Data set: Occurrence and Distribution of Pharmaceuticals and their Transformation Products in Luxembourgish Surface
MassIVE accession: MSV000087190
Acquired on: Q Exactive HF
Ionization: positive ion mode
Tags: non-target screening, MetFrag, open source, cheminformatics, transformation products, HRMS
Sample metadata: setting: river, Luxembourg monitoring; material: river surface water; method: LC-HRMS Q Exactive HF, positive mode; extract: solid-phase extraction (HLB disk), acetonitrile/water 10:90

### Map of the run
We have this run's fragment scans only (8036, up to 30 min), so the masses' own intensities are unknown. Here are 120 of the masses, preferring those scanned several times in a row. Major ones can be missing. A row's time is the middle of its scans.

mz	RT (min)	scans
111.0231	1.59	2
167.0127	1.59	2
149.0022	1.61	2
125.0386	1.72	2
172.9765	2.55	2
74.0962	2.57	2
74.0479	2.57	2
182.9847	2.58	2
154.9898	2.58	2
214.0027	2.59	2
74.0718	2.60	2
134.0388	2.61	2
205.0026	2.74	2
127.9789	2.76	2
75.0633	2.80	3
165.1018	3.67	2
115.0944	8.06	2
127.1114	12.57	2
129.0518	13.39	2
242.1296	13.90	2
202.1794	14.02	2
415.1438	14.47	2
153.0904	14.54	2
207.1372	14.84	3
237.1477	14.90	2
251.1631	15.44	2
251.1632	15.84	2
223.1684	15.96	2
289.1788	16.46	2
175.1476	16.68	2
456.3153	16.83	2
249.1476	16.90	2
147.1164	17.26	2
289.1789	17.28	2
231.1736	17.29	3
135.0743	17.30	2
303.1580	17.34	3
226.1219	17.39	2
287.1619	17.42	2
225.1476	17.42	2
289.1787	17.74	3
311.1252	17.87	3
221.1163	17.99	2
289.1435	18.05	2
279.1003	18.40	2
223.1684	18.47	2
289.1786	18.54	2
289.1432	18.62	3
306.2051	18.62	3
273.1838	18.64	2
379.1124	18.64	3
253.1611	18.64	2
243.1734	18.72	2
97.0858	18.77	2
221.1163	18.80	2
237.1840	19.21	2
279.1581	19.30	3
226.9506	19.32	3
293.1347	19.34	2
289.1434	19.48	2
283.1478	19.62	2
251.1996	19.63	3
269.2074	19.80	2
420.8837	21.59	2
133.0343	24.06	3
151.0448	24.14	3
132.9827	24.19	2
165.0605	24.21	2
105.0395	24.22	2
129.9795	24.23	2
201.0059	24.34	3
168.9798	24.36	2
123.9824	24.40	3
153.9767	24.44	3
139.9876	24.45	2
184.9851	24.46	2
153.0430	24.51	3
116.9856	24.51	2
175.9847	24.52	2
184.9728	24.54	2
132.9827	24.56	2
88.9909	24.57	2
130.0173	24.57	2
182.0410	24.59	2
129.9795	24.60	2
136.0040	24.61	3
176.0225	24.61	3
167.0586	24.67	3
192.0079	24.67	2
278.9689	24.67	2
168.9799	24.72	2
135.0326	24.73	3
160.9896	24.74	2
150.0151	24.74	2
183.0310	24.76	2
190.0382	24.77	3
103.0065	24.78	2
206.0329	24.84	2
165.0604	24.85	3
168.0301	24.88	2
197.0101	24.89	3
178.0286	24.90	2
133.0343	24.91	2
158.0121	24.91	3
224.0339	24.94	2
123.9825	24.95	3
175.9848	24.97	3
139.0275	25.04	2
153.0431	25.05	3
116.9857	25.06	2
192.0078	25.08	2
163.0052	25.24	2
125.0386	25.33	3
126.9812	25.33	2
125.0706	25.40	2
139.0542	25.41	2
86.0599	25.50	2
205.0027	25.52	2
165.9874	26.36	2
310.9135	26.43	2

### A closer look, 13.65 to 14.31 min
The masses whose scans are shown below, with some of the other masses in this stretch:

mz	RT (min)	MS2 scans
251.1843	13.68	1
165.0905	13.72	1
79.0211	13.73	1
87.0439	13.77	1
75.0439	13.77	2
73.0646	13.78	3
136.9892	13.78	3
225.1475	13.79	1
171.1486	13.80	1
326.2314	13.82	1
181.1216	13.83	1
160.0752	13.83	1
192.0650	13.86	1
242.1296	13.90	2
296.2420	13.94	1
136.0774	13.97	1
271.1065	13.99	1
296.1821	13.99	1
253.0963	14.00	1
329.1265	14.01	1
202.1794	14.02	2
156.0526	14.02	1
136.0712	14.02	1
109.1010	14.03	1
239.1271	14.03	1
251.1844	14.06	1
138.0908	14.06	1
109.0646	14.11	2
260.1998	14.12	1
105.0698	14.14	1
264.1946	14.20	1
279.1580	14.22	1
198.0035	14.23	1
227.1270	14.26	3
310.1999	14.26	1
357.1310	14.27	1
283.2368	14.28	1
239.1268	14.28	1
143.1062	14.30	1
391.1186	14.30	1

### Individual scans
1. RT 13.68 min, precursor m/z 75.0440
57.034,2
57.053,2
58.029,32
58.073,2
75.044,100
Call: Ion C3H7O2+, likely [M+H]+ of C3H6O2; structure open.

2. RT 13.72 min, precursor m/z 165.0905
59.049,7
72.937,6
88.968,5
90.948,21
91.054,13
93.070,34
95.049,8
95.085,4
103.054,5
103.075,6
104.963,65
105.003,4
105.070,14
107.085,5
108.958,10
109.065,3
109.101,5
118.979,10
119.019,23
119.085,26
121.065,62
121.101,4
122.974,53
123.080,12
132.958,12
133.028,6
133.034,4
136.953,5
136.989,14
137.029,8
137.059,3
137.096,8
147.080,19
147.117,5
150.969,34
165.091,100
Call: Composition C10H13O2+; not identified further. Possibly formed in the source.

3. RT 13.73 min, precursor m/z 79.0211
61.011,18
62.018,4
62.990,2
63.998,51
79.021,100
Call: C2H6OS, seen as [M+H]+; assigned to Dimethyl sulfoxide, C[S+](C)[O-]. Confidence 0.90.
Peaks:
61.011 = C2H5S+ (loss of H2O)
79.021 = C2H7OS+ precursor
Candidates for C2H6OS [M+H]+, with the chance of each:
Dimethyl sulfoxide, C[S+](C)[O-] (0.90)
not listed (0.10)

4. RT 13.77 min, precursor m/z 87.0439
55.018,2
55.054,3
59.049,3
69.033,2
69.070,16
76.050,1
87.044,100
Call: Composition C4H7O2+; not identified further. This ion alone may not settle the call.

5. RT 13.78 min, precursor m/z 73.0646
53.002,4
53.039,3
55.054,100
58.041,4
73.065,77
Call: Ion C4H9O+, likely [M+H]+ of C4H8O; structure open. Confidence 0.95. Class: Organooxygen compounds.
Peaks:
55.054 = C4H7+ (loss of H2O)
73.065 = C4H9O+ precursor
Candidates for C4H8O [M+H]+, with the chance of each:
Butanone, CCC(C)=O (0.47)
2-methylpropanal, CC(C)C=O (0.11)
not listed (0.42)

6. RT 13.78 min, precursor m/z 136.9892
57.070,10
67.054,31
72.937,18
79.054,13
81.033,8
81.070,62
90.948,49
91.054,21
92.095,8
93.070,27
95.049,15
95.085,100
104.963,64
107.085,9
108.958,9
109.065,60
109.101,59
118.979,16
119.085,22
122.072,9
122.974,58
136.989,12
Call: Reads as iron adduct ion (FeC2H9O3+). Confidence 0.97.

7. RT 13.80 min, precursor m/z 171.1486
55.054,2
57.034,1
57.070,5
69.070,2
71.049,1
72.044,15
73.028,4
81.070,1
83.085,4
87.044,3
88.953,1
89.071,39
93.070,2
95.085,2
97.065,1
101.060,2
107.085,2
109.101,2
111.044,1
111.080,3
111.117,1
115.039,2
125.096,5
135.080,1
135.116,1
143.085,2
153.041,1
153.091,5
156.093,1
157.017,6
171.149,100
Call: [M+H]+ of C9H18N2O; a weak lead is 3-Cyclohexyl-1,1-dimethylurea, CN(C)C(=O)NC1CCCCC1 or something close to it. Confidence 0.57.
Peaks:
55.054 = C4H7+ (loss of C5H12N2O)
57.070 = C4H9+ (loss of C5H10N2O)
69.070 = C5H9+ (loss of C4H10N2O)
72.044 = C3H6NO+ (loss of C6H13N)
83.085 = C6H11+ (loss of C3H8N2O)
89.071 = C3H9N2O+ (loss of C6H10)
93.070 = C7H9+
95.085 = C7H11+ (loss of C2H8N2O)
107.085 = C8H11+
109.101 = C8H13+ (loss of CH6N2O)
111.080 = C7H11O+ (loss of C2H8N2)
125.096 = C8H13O+ (loss of CH6N2)
171.149 = C9H19N2O+ precursor
Candidates for C9H18N2O [M+H]+, with the chance of each:
3-Cyclohexyl-1,1-dimethylurea, CN(C)C(=O)NC1CCCCC1 (0.29)
not listed (0.71)

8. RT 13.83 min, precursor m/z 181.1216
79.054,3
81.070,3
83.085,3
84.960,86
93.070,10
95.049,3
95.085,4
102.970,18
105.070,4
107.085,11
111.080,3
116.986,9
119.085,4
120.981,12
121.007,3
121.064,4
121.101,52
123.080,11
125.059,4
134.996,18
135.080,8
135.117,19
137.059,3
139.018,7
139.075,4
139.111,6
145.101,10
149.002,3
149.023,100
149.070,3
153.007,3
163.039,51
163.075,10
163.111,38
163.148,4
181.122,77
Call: Ion C11H17O2+, likely [M+H]+ of C11H16O2; structure open. Much of the strong signal is not assigned to this ion.

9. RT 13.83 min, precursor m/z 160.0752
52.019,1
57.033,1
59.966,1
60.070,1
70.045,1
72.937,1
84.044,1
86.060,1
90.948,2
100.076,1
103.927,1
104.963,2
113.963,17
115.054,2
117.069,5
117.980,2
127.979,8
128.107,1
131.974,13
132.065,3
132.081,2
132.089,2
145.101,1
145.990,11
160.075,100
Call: Best ion formula, uncertain: C10H10NO+.

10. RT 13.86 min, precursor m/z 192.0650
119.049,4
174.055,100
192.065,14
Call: Ion C10H10NO3+, likely [M+H]+ of C10H9NO3; structure open. Confidence 0.82.
Peaks:
174.055 = C10H8NO2+ (loss of H2O)
192.065 = C10H10NO3+ precursor
Candidates for C10H9NO3 [M+H]+, with the chance of each:
2,5-dihydro-1,2-benzoxazepine-4-carboxylic acid, O=C(O)C1=CNOc2ccccc2C1 (0.07)
COc1cccc(C(=O)O)c1CC#N (0.03)
not listed (0.90)

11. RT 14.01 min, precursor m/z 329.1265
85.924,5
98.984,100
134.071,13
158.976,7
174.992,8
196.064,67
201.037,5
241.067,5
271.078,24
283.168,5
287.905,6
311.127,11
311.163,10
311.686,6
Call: Small ions: 134.071 C7H8N3+. Formula candidates: C12H27O6P2+, score 0.13. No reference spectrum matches.

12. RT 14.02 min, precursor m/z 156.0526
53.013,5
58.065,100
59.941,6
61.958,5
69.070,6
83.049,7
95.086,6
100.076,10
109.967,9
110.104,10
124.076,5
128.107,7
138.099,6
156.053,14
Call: Small ions: 83.049 C5H7O+. Formula: undetermined. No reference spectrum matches.

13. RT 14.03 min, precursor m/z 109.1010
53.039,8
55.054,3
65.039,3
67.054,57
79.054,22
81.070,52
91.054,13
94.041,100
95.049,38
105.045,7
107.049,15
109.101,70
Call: Composition C8H13+; not identified further. Possibly formed in the source.

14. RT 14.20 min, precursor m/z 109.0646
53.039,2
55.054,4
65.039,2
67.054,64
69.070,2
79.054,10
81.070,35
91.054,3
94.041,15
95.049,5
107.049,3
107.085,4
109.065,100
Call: Composition C7H9O+; not identified further. Confidence 1.00.
Peaks:
55.054 = C4H7+ (loss of C3H2O)
67.054 = C5H7+ (loss of C2H2O)
79.054 = C6H7+ (loss of CH2O)
81.070 = C6H9+ (loss of CO)
91.054 = C7H7+ (loss of H2O)
94.041 = C6H6O+•
95.049 = C6H7O+ (loss of CH2)
109.065 = C7H9O+ precursor

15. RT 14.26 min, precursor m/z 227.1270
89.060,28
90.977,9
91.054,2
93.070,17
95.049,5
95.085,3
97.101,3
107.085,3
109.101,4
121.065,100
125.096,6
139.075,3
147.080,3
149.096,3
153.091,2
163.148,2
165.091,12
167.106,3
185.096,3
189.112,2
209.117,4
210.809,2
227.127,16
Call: Composition C12H19O4+; not identified further. Confidence 0.94.
Peaks:
89.060 = C4H9O2+ (loss of C8H10O2)
93.070 = C7H9+ (loss of C5H10O4)
95.049 = C6H7O+ (loss of C6H12O3)
109.101 = C8H13+ (loss of C4H6O4)
121.065 = C8H9O+ (loss of C4H10O3)
125.096 = C8H13O+ (loss of C4H6O3)
165.091 = C10H13O2+ (loss of C2H6O2)
227.127 = C12H19O4+ precursor

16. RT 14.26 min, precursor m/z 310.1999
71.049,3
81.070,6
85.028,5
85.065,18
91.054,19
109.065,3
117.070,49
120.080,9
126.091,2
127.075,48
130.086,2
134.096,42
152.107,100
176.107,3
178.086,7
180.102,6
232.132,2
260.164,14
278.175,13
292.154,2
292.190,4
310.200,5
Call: Best ion formula, uncertain: C17H28NO4+. Confidence 0.81.
Peaks:
81.070 = C6H9+
85.028 = C4H5O2+
85.065 = C5H9O+
91.054 = C7H7+
117.070 = C9H9+ (loss of C8H19NO4)
120.080 = C8H10N+ (loss of C9H18O4)
127.075 = C7H11O2+ (loss of C10H17NO2)
134.096 = C9H12N+ (loss of C8H16O4)
152.107 = C9H14NO+ (loss of C8H14O3)
178.086 = C10H12NO2+ (loss of C7H16O2)
180.102 = C10H14NO2+ (loss of C7H14O2)
260.164 = C16H22NO2+
278.175 = C16H24NO3+ (loss of CH4O)
310.200 = C17H28NO4+ precursor

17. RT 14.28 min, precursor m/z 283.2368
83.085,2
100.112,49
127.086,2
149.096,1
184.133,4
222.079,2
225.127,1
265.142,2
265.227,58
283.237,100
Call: Composition C16H31N2O2+; not identified further. Confidence 0.99.
Peaks:
100.112 = C6H14N+ (loss of C10H17NO2)
184.133 = C10H18NO2+ (loss of C6H13N)
265.227 = C16H29N2O+ (loss of H2O)
283.237 = C16H31N2O2+ precursor

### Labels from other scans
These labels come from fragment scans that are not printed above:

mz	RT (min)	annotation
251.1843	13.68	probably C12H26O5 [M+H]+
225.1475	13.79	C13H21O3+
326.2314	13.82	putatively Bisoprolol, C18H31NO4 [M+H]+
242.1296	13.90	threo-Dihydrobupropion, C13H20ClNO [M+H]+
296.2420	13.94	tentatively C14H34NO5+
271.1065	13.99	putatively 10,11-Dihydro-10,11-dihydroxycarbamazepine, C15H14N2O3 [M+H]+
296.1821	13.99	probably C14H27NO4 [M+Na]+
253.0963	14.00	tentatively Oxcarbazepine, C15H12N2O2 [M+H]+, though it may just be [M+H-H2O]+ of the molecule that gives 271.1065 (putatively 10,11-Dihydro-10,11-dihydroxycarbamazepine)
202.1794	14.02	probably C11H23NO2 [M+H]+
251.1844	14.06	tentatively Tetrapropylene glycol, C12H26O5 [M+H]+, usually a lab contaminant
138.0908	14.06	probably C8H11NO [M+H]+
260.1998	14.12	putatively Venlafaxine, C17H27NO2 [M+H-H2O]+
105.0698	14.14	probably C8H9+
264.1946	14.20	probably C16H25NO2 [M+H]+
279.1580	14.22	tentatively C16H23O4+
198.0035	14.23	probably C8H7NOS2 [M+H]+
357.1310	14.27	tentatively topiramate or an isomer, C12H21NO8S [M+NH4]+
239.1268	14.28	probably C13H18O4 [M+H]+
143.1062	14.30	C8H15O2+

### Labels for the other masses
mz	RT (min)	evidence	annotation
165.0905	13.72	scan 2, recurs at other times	probably C10H13O2+ (perhaps background, or a peak's tail)
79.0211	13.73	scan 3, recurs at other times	Dimethyl sulfoxide, C2H6OS [M+H]+, usually a lab contaminant (perhaps background, or a peak's tail)
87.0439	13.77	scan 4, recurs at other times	probably C4H7O2+ (perhaps background, or a peak's tail)
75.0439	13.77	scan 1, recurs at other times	probably C3H6O2 [M+H]+ (perhaps background, or a peak's tail)
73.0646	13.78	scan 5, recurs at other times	probably C4H8O [M+H]+ (perhaps background, or a peak's tail)
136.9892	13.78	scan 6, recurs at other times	probably an iron adduct ion (perhaps background, or a peak's tail)
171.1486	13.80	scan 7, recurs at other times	tentatively 3-Cyclohexyl-1,1-dimethylurea or an isomer, C9H18N2O [M+H]+ (perhaps background, or a peak's tail)
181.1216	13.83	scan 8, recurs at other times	probably C11H16O2 [M+H]+ (the spectrum may be mixed) (perhaps background, or a peak's tail)
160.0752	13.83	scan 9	tentatively C10H10NO+
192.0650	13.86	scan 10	probably C10H9NO3 [M+H]+
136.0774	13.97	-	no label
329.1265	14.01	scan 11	no label
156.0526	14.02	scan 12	no label
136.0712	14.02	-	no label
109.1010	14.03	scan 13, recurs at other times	probably C8H13+ (perhaps background, or a peak's tail)
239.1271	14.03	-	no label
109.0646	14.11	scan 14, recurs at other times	C7H9O+ (perhaps background, or a peak's tail)
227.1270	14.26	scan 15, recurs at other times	C12H19O4+ (perhaps background, or a peak's tail)
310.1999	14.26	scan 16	tentatively C17H28NO4+
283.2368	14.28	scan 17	C16H31N2O2+
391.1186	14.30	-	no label